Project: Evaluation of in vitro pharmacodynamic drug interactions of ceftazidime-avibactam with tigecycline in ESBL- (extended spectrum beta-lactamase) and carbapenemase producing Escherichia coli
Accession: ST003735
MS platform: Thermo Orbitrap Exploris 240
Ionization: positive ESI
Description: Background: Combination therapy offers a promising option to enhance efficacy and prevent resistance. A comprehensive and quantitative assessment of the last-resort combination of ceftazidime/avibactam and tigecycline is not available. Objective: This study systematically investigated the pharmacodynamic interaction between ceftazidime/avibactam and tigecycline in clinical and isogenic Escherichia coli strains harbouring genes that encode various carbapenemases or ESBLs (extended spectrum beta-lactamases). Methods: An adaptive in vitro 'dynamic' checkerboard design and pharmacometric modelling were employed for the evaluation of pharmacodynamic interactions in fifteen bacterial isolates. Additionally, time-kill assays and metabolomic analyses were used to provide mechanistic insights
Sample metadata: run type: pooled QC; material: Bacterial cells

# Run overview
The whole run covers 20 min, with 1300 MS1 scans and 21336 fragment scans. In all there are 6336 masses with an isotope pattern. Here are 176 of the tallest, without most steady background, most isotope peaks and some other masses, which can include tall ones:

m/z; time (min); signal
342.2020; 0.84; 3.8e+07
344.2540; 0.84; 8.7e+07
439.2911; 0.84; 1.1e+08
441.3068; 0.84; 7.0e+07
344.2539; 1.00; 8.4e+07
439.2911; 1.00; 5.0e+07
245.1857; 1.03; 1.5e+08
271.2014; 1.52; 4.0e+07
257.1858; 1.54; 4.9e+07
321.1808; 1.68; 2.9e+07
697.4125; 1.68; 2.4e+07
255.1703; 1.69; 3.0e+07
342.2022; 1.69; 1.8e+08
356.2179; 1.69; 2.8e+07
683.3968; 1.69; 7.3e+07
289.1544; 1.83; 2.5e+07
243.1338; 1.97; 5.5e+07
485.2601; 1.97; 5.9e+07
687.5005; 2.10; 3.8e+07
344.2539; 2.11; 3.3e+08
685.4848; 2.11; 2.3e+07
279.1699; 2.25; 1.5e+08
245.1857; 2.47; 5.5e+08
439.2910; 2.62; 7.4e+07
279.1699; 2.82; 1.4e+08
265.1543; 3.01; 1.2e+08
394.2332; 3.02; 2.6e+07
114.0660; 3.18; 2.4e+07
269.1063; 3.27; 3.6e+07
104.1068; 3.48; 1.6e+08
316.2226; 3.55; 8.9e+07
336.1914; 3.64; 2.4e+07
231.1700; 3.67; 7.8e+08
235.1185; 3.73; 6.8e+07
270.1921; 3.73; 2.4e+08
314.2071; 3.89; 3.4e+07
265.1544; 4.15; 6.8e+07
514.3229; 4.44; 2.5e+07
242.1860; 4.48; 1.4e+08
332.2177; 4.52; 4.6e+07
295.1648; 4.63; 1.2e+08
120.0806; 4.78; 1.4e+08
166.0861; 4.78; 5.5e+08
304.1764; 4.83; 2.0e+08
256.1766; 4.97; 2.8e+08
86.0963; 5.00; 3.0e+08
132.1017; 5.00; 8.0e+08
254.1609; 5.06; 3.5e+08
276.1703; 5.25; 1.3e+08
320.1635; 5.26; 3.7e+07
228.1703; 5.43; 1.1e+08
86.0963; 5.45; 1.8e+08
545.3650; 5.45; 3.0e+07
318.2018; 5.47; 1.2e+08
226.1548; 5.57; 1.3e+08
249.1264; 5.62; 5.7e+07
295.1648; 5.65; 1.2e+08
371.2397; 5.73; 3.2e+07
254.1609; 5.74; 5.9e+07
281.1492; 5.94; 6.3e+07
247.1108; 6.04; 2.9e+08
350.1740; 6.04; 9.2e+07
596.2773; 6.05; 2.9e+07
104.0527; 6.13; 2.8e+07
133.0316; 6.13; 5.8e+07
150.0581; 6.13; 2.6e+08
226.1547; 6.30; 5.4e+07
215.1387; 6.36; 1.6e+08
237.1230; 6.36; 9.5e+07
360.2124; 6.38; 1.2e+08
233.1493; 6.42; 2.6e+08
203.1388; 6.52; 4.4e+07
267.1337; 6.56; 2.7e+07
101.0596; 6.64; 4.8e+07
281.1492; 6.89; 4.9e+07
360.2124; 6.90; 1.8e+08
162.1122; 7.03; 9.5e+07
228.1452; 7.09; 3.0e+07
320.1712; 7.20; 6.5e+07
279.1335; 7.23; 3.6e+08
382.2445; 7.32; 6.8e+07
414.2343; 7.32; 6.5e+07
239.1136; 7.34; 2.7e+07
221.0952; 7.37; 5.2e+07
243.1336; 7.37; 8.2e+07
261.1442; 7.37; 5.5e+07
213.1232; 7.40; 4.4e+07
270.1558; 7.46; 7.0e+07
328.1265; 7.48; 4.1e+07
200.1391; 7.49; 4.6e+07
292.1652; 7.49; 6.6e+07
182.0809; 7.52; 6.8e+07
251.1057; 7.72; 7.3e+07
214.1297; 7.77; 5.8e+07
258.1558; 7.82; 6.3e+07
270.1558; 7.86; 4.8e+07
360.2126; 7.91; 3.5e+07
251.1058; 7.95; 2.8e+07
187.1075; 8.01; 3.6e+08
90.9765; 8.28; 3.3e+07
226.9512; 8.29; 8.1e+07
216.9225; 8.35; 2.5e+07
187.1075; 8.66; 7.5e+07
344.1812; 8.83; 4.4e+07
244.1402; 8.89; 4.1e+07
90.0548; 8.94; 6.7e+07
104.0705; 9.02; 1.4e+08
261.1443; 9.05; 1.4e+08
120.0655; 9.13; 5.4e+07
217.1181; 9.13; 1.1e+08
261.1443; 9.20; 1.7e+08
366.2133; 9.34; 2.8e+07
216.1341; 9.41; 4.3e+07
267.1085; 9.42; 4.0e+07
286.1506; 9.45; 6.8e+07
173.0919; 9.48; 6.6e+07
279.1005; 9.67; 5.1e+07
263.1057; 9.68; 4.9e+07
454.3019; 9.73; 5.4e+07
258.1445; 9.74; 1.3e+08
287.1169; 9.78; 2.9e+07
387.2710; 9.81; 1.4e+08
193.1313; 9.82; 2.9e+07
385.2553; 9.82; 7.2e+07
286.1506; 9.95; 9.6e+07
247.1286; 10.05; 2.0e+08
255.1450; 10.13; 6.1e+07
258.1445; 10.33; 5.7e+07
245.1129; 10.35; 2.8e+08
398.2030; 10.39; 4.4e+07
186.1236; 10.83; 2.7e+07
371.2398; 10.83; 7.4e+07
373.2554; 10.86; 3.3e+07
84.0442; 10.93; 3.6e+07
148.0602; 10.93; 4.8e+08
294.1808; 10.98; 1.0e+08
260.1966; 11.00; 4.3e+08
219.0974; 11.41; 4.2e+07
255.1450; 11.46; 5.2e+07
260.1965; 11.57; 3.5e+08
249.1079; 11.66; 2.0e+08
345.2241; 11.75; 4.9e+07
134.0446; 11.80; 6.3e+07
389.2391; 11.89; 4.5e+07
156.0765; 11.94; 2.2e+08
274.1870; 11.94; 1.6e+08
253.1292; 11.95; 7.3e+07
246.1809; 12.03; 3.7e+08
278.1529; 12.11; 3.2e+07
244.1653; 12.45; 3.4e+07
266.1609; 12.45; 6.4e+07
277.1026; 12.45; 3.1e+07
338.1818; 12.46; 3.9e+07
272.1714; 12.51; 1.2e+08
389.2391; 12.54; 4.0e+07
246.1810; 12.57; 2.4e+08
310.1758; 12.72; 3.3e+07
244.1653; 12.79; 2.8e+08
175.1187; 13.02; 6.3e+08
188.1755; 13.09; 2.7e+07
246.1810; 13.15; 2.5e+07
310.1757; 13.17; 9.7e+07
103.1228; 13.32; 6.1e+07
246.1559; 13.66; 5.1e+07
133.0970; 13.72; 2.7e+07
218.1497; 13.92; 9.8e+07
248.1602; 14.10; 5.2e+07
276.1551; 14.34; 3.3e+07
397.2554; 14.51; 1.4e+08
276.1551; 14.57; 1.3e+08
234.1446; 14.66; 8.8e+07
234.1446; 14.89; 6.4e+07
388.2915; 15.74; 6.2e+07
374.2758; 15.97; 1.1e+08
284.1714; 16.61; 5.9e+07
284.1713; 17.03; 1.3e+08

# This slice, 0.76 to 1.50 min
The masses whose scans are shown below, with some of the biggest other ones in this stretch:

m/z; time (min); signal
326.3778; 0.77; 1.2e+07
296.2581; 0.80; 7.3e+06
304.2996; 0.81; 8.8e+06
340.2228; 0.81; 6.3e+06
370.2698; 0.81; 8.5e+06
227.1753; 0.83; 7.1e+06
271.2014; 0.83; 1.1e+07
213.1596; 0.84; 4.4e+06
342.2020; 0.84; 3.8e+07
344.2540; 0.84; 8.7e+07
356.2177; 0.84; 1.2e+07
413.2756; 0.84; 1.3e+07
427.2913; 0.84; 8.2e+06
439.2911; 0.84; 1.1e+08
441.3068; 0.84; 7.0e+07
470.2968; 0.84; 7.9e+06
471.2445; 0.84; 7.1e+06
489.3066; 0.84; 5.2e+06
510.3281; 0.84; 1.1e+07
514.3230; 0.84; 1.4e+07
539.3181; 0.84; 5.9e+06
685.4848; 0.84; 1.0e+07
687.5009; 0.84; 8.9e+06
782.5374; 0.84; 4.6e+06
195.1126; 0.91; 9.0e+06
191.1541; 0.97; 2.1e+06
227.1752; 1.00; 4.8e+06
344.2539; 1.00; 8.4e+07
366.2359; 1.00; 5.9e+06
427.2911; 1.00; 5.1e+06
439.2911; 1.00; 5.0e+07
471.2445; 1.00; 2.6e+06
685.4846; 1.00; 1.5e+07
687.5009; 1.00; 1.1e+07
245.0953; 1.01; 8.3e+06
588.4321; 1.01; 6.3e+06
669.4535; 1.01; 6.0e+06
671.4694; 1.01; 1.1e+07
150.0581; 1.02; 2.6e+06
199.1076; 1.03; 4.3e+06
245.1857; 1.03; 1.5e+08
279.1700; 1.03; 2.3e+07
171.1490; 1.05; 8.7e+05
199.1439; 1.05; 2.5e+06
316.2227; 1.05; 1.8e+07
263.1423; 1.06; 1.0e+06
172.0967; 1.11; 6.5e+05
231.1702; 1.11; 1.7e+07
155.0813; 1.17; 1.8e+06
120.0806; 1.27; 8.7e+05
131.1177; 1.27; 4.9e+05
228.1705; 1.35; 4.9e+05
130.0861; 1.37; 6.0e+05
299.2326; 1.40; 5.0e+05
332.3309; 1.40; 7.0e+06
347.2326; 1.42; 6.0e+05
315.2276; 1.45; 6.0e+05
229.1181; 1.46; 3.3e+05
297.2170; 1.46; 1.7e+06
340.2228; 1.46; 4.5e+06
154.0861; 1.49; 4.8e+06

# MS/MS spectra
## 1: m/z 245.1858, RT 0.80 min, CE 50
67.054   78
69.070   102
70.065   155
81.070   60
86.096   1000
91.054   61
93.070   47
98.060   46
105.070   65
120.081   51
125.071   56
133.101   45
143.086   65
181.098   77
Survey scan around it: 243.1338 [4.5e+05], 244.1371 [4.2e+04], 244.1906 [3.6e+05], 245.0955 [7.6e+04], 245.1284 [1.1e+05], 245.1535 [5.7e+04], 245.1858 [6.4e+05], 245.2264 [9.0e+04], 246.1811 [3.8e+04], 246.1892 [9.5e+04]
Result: Tentatively H-Leu-Ile-OH, CCC(C)C(NC(=O)C(N)CC(C)C)C(=O)O or a related isomer (C12H24N2O3, [M+H]+). (p = 0.55). Likely class: Carboxylic acids and derivatives.
Peak formulas, by exact mass: 133.101 C10H13+; 125.071 C6H9N2O+; 120.081 C8H10N+; 105.070 C8H9+; 98.060 C5H8NO+ loss of C7H17NO2; 93.070 C7H9+; 91.054 C7H7+; 86.096 C5H12N+ loss of C7H13NO3; 81.070 C6H9+ loss of C6H16N2O3; 70.065 C4H8N+ loss of C8H17NO3; 69.070 C5H9+ loss of C7H16N2O3; 67.054 C5H7+ loss of C7H18N2O3

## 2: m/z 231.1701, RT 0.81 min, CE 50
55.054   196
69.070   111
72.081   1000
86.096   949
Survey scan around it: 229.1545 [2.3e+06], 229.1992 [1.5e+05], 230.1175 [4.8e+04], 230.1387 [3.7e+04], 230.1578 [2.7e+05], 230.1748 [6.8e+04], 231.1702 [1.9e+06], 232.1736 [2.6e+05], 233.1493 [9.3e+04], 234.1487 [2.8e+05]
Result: Tentatively ValylIsoleucine, CCC(C)C(NC(=O)C(N)C(C)C)C(=O)O or a related isomer (C11H22N2O3, [M+H]+). (p = 0.55). Likely class: Carboxylic acids and derivatives.
Peak formulas, by exact mass: 86.096 C5H12N+ loss of C6H11NO3; 72.081 C4H10N+ loss of C7H13NO3; 69.070 C5H9+ loss of C6H14N2O3; 55.054 C4H7+ loss of C7H16N2O3

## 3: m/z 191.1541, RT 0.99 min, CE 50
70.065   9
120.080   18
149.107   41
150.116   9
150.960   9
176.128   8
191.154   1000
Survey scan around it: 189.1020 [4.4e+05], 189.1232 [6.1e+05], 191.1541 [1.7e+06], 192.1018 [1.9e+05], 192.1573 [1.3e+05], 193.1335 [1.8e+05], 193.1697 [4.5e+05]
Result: Composition C12H19N2+; not identified further. (p = 0.98).
Peak formulas, by exact mass: 191.154 C12H19N2+ precursor; 150.116 C9H14N2+•; 149.107 C9H13N2+ loss of C3H6; 120.080 C8H10N+ loss of C4H9N; 70.065 C4H8N+ loss of C8H11N

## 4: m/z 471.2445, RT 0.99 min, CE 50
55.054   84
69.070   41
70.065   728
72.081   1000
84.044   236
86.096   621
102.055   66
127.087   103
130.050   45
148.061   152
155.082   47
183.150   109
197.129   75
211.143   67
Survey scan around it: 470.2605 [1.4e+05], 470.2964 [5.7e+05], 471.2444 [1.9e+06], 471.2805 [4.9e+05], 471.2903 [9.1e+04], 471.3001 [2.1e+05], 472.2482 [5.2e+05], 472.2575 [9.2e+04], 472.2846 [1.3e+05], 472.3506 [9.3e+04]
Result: Likely formula C21H34N4O8 ([M+H]+, ion C21H35N4O8+). (p = 0.90).
Peak formulas, by exact mass: 211.143 C11H19N2O2+; 197.129 C10H17N2O2+; 183.150 C10H19N2O+; 155.082 C7H11N2O2+; 148.061 C5H10NO4+; 130.050 C5H8NO3+; 127.087 C6H11N2O+; 102.055 C4H8NO2+; 86.096 C5H12N+; 84.044 C4H6NO+; 72.081 C4H10N+; 70.065 C4H8N+; 69.070 C5H9+; 55.054 C4H7+
Chance of each structure for C21H34N4O8 [M+H]+: CCC(C)C(NC(=O)C1CCC(=O)N1)C(=O)NC(C(=O)NC(CCC(=O)O)C(=O)O)C(C)C (in silico) 15%; CC(C)CC(NC(=O)C1CCC(=O)N1)C(=O)NC(C(=O)NC(CCC(=O)O)C(=O)O)C(C)C (in silico) 3%; not listed 82%

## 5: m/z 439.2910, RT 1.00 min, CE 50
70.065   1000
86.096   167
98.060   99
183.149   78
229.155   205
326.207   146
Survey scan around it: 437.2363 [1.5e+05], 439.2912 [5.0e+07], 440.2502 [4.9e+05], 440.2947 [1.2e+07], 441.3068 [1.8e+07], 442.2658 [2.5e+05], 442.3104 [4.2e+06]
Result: Likely formula C22H38N4O5 ([M+H]+, ion C22H39N4O5+). (p = 1.00). Likely class: Polypeptides.
Peak formulas, by exact mass: 326.207 C16H28N3O4+ loss of C6H11NO; 229.155 C11H21N2O3+; 183.149 C10H19N2O+; 98.060 C5H8NO+; 86.096 C5H12N+; 70.065 C4H8N+
Chance of each structure for C22H38N4O5 [M+H]+: CC(C)CC(N)C(=O)N1CCCC1C(=O)N1CCCC1C(=O)NC(CC(C)C)C(=O)O 4%; CCC(C)C(NC(=O)C1CCCN1C(=O)C1CCCN1C(=O)C(N)CC(C)C)C(=O)O (in silico) 4%; CCC(C)C(N)C(=O)N1CCCC1C(=O)N1CCCC1C(=O)NC(C(=O)O)C(C)CC (in silico) 3%; CCC(C)C(N)C(=O)N1CCCC1C(=O)N1CCCC1C(=O)NC(CC(C)C)C(=O)O (in silico) 3%; not listed 86%

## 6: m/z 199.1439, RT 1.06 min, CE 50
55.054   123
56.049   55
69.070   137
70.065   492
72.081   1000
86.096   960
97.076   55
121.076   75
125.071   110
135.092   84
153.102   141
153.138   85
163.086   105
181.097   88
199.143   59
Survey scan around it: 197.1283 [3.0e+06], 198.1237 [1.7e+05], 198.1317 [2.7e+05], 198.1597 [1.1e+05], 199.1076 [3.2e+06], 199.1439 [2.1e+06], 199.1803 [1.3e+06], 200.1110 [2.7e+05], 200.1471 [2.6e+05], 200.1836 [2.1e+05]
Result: Composition C10H19N2O2+; not identified further. (p = 1.00).
Peak formulas, by exact mass: 199.143 C10H19N2O2+ precursor; 153.138 C9H17N2+ loss of CH2O2; 153.102 C8H13N2O+ loss of C2H6O; 135.092 C8H11N2+; 125.071 C6H9N2O+ loss of C4H10O; 121.076 C7H9N2+; 97.076 C5H9N2+ loss of C5H10O2; 86.096 C5H12N+ loss of C5H7NO2; 72.081 C4H10N+ loss of C6H9NO2; 70.065 C4H8N+ loss of C6H11NO2; 69.070 C5H9+ loss of C5H10N2O2; 56.049 C3H6N+ loss of C7H13NO2; 55.054 C4H7+ loss of C6H12N2O2
Chance of each structure for C10H18N2O2 [M+H]+: 3,6-Diisopropylpiperazine-2,5-dione, CC(C)C1NC(=O)C(C(C)C)NC1=O 22%; 3-propan-2-yl-6-propylpiperazine-2,5-dione, CCCC1NC(=O)C(C(C)C)NC1=O 14%; not listed 64%

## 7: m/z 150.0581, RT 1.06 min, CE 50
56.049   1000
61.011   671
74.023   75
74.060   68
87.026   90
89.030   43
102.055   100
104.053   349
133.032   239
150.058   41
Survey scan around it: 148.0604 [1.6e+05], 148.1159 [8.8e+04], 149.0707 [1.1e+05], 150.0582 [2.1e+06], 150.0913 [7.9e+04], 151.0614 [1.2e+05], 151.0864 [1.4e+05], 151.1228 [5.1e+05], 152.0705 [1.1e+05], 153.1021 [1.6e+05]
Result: [M+H]+ of Methionine (C5H11NO2S); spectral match. CSCCC(N)C(=O)O No standard was run, so an isomer is possible. Class: Carboxylic acids and derivatives.
Peak formulas, by exact mass: 150.058 C5H12NO2S+ precursor; 133.032 C5H9O2S+ loss of NH3; 104.053 C4H10NS+ loss of CH2O2; 102.055 C4H8NO2+ loss of CH4S; 87.026 C4H7S+ loss of CH5NO2; 74.060 C3H8NO+ loss of C2H4OS; 74.023 C2H4NO2+ loss of C3H8S; 61.011 C2H5S+ loss of C3H7NO2; 56.049 C3H6N+ loss of C2H6O2S

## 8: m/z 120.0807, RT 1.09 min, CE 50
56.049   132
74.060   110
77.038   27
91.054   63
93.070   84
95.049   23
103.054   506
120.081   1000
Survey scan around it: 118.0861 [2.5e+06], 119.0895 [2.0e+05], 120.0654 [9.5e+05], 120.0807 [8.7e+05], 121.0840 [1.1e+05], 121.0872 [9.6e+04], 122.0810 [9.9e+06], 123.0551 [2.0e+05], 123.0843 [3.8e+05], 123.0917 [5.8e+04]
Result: Composition C8H10N+; not identified further. May be an in-source fragment. (p = 1.00).
Peak formulas, by exact mass: 120.081 C8H10N+ precursor; 103.054 C8H7+ loss of NH3; 93.070 C7H9+ loss of HCN; 91.054 C7H7+ loss of CH3N; 77.038 C6H5+ loss of C2H5N; 56.049 C3H6N+ loss of C5H4

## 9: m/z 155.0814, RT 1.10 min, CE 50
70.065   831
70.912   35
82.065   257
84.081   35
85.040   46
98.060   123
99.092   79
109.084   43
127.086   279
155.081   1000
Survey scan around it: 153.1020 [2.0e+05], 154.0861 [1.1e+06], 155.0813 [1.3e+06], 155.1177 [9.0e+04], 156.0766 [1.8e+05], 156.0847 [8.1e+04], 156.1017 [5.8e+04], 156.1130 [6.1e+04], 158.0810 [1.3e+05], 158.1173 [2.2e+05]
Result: Composition C7H11N2O2+; not identified further. (p = 1.00). Likely class: Carboxylic acids and derivatives.
Peak formulas, by exact mass: 155.081 C7H11N2O2+ precursor; 127.086 C6H11N2O+ loss of CO; 99.092 C5H11N2+ loss of C2O2; 98.060 C5H8NO+ loss of C2H3NO; 85.040 C3H5N2O+ loss of C4H6O; 84.081 C5H10N+ loss of C2HNO2; 82.065 C5H8N+ loss of C2H3NO2; 70.065 C4H8N+ loss of C3H3NO2

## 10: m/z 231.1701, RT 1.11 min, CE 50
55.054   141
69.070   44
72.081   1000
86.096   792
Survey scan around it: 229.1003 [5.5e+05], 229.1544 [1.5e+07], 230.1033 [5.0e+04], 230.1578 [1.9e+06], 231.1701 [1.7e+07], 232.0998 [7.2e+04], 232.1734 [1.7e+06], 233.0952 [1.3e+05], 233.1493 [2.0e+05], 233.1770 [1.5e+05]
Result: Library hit: ValylIsoleucine; C11H22N2O3; [M+H]+; CCC(C)C(NC(=O)C(N)C(C)C)C(=O)O. Stereochemistry is not determined. Compound class: Organic acids and derivatives / Carboxylic acids and derivatives.
Peak formulas, by exact mass: 86.096 C5H12N+ loss of C6H11NO3; 72.081 C4H10N+ loss of C7H13NO3; 55.054 C4H7+ loss of C7H16N2O3

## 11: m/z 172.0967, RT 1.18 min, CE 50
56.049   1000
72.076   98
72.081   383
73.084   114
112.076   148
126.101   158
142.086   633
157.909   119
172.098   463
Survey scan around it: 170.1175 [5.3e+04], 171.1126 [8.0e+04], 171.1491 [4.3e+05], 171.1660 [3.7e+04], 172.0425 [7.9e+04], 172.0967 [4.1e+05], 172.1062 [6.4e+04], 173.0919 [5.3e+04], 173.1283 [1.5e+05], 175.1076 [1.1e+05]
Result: Composition C8H14NO3+; not identified further. (p = 1.00).
Peak formulas, by exact mass: 172.098 C8H14NO3+ precursor; 142.086 C7H12NO2+ loss of CH2O; 112.076 C6H10NO+ loss of C2H4O2; 72.081 C4H10N+ loss of C4H4O3; 56.049 C3H6N+ loss of C5H8O3

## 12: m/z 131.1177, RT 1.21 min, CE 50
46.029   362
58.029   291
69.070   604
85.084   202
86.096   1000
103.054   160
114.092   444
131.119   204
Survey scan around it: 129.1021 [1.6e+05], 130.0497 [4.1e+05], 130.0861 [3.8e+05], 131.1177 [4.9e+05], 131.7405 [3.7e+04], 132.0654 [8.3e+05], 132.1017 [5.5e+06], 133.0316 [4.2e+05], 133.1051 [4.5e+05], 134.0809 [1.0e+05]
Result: Likely formula C6H14N2O ([M+H]+, ion C6H15N2O+). (p = 0.97). Likely class: Carboxylic acids and derivatives.
Peak formulas, by exact mass: 131.119 C6H15N2O+ precursor; 114.092 C6H12NO+ loss of NH3; 86.096 C5H12N+ loss of CH3NO; 69.070 C5H9+ loss of CH6N2O; 58.029 C2H4NO+ loss of C4H11N; 46.029 CH4NO+ loss of C5H11N
Chance of each structure for C6H14N2O [M+H]+: N-(5-aminopentyl)formamide, NCCCCCNC=O 45%; not listed 55%

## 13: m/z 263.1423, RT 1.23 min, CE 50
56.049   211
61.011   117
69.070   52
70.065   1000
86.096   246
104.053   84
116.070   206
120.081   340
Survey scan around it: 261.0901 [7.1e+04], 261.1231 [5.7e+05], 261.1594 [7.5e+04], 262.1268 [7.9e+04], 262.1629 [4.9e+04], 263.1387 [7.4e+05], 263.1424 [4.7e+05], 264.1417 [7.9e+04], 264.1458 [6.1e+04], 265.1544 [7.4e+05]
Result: Likely formula C11H22N2O3S ([M+H]+, ion C11H23N2O3S+). (p = 0.98). Likely class: Carboxylic acids and derivatives.
Peak formulas, by exact mass: 120.081 C8H10N+; 116.070 C5H10NO2+ loss of C6H13NOS; 104.053 C4H10NS+ loss of C7H13NO3; 86.096 C5H12N+ loss of C6H11NO3S; 70.065 C4H8N+ loss of C7H15NO3S; 69.070 C5H9+ loss of C6H14N2O3S; 61.011 C2H5S+; 56.049 C3H6N+
Chance of each structure for C11H22N2O3S [M+H]+: methionylisoleucine, CCC(C)C(NC(=O)C(N)CCSC)C(=O)O 42%; not listed 58%

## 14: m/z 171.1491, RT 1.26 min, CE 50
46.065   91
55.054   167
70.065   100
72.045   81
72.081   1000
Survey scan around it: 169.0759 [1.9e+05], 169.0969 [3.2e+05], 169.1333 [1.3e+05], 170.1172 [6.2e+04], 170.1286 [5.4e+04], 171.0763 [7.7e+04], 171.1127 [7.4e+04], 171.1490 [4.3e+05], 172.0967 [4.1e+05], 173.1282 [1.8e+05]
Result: Composition C9H19N2O+; not identified further. (p = 1.00). Likely class: Carboxylic acids and derivatives.
Peak formulas, by exact mass: 72.081 C4H10N+ loss of C5H9NO; 72.045 C3H6NO+ loss of C6H13N; 70.065 C4H8N+ loss of C5H11NO; 55.054 C4H7+ loss of C5H12N2O; 46.065 C2H8N+ loss of C7H11NO

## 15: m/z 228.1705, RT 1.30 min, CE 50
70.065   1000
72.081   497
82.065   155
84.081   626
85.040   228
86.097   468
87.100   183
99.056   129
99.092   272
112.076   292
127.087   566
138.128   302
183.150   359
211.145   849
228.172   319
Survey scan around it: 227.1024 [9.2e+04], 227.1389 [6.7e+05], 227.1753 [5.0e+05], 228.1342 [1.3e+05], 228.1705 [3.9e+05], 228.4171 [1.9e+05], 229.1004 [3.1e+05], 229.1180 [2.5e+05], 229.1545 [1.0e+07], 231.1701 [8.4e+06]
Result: Composition C11H22N3O2+; not identified further. (p = 0.99).
Peak formulas, by exact mass: 228.172 C11H22N3O2+ precursor; 211.145 C11H19N2O2+ loss of NH3; 183.150 C10H19N2O+ loss of CH3NO; 138.128 C9H16N+ loss of C2H6N2O2; 127.087 C6H11N2O+ loss of C5H11NO; 112.076 C6H10NO+ loss of C5H12N2O; 99.092 C5H11N2+ loss of C6H11NO2; 86.097 C5H12N+ loss of C6H10N2O2; 85.040 C3H5N2O+ loss of C8H17NO; 84.081 C5H10N+ loss of C6H12N2O2; 82.065 C5H8N+ loss of C6H14N2O2; 72.081 C4H10N+ loss of C7H12N2O2; 70.065 C4H8N+ loss of C7H14N2O2
Chance of each structure for C11H21N3O2 [M+H]+: CC(C)CC1NC(=O)C(CCCN)NC1=O (in silico) 7%; 3-(4-aminobutyl)-6-propan-2-ylpiperazine-2,5-dione, CC(C)C1NC(=O)C(CCCCN)NC1=O (in silico) 4%; not listed 89%

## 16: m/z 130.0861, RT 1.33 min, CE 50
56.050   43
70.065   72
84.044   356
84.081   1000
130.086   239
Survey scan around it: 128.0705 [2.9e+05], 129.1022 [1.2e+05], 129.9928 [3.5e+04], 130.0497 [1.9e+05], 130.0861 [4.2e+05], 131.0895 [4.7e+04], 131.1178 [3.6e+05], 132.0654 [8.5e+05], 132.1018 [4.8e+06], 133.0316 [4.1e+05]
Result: Likely formula C6H11NO2 ([M+H]+, ion C6H12NO2+). (p = 0.99). Likely class: Carboxylic acids and derivatives.
Peak formulas, by exact mass: 130.086 C6H12NO2+ precursor; 84.081 C5H10N+ loss of CH2O2; 84.044 C4H6NO+ loss of C2H6O; 70.065 C4H8N+ loss of C2H4O2; 56.050 C3H6N+ loss of C3H6O2
Chance of each structure for C6H11NO2 [M+H]+: Pipecolic acid, O=C(O)C1CCCCN1 35%; not listed 65%

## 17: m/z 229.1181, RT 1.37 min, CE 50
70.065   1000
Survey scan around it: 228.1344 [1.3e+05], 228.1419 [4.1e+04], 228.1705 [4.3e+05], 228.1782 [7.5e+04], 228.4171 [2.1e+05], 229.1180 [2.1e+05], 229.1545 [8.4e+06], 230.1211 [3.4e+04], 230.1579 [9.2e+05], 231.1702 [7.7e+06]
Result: Likely formula C10H16N2O4 ([M+H]+, ion C10H17N2O4+). (p = 0.93). Likely class: Carboxylic acids and derivatives.
Peak formulas, by exact mass: 70.065 C4H8N+ loss of C6H9NO4

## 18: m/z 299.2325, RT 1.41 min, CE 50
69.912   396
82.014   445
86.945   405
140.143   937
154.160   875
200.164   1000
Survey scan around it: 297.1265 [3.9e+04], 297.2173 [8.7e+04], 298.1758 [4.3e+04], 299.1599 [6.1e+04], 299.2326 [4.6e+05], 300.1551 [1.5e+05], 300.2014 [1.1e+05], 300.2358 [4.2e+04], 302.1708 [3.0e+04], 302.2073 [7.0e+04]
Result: Composition C16H31N2O3+; not identified further. (p = 1.00). Likely class: Carboxylic acids and derivatives.
Peak formulas, by exact mass: 200.164 C11H22NO2+ loss of C5H9NO; 154.160 C10H20N+ loss of C6H11NO3; 140.143 C9H18N+ loss of C7H13NO3

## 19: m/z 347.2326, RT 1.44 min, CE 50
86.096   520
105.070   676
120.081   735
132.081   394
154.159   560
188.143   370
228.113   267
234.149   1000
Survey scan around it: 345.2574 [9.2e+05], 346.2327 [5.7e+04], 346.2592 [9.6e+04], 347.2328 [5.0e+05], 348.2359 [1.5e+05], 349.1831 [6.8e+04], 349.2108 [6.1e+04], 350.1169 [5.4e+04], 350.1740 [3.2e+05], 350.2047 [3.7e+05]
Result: Composition C20H31N2O3+; not identified further. (p = 0.96). Likely class: Carboxylic acids and derivatives.
Peak formulas, by exact mass: 234.149 C14H20NO2+ loss of C6H11NO; 188.143 C13H18N+ loss of C7H13NO3; 154.159 C10H20N+ loss of C10H11NO3; 132.081 C9H10N+; 120.081 C8H10N+; 105.070 C8H9+; 86.096 C5H12N+

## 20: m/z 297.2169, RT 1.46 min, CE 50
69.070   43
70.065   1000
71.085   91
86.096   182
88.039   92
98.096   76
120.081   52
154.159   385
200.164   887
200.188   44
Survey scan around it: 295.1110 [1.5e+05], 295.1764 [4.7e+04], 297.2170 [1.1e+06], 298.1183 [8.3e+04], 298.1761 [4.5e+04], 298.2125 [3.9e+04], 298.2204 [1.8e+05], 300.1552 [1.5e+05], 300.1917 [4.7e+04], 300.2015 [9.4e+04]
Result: Composition C16H29N2O3+; not identified further. (p = 0.97). Likely class: Carboxylic acids and derivatives.
Peak formulas, by exact mass: 200.164 C11H22NO2+ loss of C5H7NO; 154.159 C10H20N+ loss of C6H9NO3; 120.081 C8H10N+ loss of C8H19NO3; 98.096 C6H12N+ loss of C10H17NO3; 88.039 C3H6NO2+; 86.096 C5H12N+; 71.085 C5H11+; 70.065 C4H8N+; 69.070 C5H9+

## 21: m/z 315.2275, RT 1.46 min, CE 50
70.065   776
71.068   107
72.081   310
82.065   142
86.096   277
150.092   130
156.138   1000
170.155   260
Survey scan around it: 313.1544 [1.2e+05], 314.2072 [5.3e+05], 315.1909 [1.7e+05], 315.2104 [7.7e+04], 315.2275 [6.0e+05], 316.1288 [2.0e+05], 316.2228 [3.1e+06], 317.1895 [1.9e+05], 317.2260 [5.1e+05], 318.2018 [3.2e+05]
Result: Likely formula C16H30N2O4 ([M+H]+, ion C16H31N2O4+). (p = 0.95). Likely class: Carboxylic acids and derivatives.
Peak formulas, by exact mass: 170.155 C10H20NO+ loss of C6H11NO3; 156.138 C9H18NO+ loss of C7H13NO3; 150.092 C9H12NO+; 86.096 C5H12N+; 82.065 C5H8N+; 72.081 C4H10N+; 70.065 C4H8N+

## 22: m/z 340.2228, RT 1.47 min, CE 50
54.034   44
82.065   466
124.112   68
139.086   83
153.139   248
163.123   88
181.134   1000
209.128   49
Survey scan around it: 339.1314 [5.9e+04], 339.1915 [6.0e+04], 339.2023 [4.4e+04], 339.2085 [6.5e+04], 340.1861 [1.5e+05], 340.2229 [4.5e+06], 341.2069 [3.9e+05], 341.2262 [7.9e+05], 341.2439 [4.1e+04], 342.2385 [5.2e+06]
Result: Best ion formula, uncertain: C17H30N3O4+. (p = 0.73). Likely class: Carboxylic acids and derivatives.
Peak formulas, by exact mass: 209.128 C11H17N2O2+ loss of C6H13NO2; 181.134 C10H17N2O+ loss of C7H13NO3; 163.123 C10H15N2+ loss of C7H15NO4; 153.139 C9H17N2+ loss of C8H13NO4; 139.086 C7H11N2O+; 124.112 C8H14N+; 82.065 C5H8N+; 54.034 C3H4N+

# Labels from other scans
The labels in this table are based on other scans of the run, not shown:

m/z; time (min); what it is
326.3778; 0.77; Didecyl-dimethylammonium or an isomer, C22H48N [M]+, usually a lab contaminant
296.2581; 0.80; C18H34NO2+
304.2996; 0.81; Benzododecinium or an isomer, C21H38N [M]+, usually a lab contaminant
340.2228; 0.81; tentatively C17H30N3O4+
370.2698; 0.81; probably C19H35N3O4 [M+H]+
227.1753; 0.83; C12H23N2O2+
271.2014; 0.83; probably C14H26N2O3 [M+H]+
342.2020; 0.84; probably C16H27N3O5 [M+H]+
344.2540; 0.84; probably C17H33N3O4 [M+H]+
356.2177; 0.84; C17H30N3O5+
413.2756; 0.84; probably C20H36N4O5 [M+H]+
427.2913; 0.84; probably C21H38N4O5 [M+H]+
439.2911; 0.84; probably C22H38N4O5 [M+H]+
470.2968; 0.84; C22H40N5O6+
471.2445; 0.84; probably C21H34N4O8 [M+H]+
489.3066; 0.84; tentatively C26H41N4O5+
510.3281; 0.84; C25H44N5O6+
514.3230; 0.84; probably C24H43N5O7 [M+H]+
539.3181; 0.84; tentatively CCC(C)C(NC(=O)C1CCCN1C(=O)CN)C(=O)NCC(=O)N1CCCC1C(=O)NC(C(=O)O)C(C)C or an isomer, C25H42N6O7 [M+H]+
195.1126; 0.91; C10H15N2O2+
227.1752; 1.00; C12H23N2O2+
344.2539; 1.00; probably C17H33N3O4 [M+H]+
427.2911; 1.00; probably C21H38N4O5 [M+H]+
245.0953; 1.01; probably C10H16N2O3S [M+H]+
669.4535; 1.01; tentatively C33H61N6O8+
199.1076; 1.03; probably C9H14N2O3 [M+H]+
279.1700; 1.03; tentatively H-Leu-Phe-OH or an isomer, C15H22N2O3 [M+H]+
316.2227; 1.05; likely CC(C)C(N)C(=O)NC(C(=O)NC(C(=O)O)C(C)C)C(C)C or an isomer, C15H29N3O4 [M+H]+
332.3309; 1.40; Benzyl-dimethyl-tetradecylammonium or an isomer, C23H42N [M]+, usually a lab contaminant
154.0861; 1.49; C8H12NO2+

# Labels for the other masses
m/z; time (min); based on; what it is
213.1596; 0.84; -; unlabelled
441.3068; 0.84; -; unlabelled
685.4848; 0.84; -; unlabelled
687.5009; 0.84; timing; probably [2M+H]+ of the molecule that gives 344.2540 (C17H33N3O4)
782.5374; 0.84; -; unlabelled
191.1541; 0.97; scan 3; C12H19N2+
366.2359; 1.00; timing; probably [M+Na]+ of the molecule that gives 344.2539 (C17H33N3O4)
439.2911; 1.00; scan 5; probably C22H38N4O5 [M+H]+
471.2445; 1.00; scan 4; probably C21H34N4O8 [M+H]+
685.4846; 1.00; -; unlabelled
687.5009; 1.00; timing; probably [2M+H]+ of the molecule that gives 344.2539 (C17H33N3O4)
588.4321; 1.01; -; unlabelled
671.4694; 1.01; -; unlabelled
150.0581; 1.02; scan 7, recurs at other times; putatively Methionine, C5H11NO2S [M+H]+ (perhaps background, or a peak's tail)
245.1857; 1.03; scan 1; tentatively H-Leu-Ile-OH or an isomer, C12H24N2O3 [M+H]+
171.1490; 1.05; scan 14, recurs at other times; C9H19N2O+ (perhaps background, or a peak's tail)
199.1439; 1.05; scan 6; C10H19N2O2+
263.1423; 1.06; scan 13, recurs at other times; probably C11H22N2O3S [M+H]+ (perhaps background, or a peak's tail)
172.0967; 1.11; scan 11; C8H14NO3+
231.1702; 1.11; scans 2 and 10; putatively ValylIsoleucine or an isomer, C11H22N2O3 [M+H]+
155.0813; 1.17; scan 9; C7H11N2O2+
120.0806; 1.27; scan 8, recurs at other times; C8H10N+ (perhaps background, or a peak's tail)
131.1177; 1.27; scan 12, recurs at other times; probably C6H14N2O [M+H]+ (perhaps background, or a peak's tail)
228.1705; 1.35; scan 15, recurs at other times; C11H22N3O2+ (perhaps background, or a peak's tail)
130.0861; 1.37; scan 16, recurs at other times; probably C6H11NO2 [M+H]+ (perhaps background, or a peak's tail)
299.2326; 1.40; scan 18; C16H31N2O3+
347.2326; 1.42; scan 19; C20H31N2O3+
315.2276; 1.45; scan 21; probably C16H30N2O4 [M+H]+
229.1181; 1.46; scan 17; probably C10H16N2O4 [M+H]+
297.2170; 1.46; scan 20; C16H29N2O3+
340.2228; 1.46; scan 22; tentatively C17H30N3O4+

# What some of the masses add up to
- At 0.84 min, 2 masses probably come from one molecule, C17H33N3O4: 344.2540 [M+H]+ and 687.5009 [2M+H]+.
- At 1.00 min, 3 masses probably come from one molecule, C17H33N3O4: 344.2539 [M+H]+, 366.2359 [M+Na]+ and 687.5009 [2M+H]+.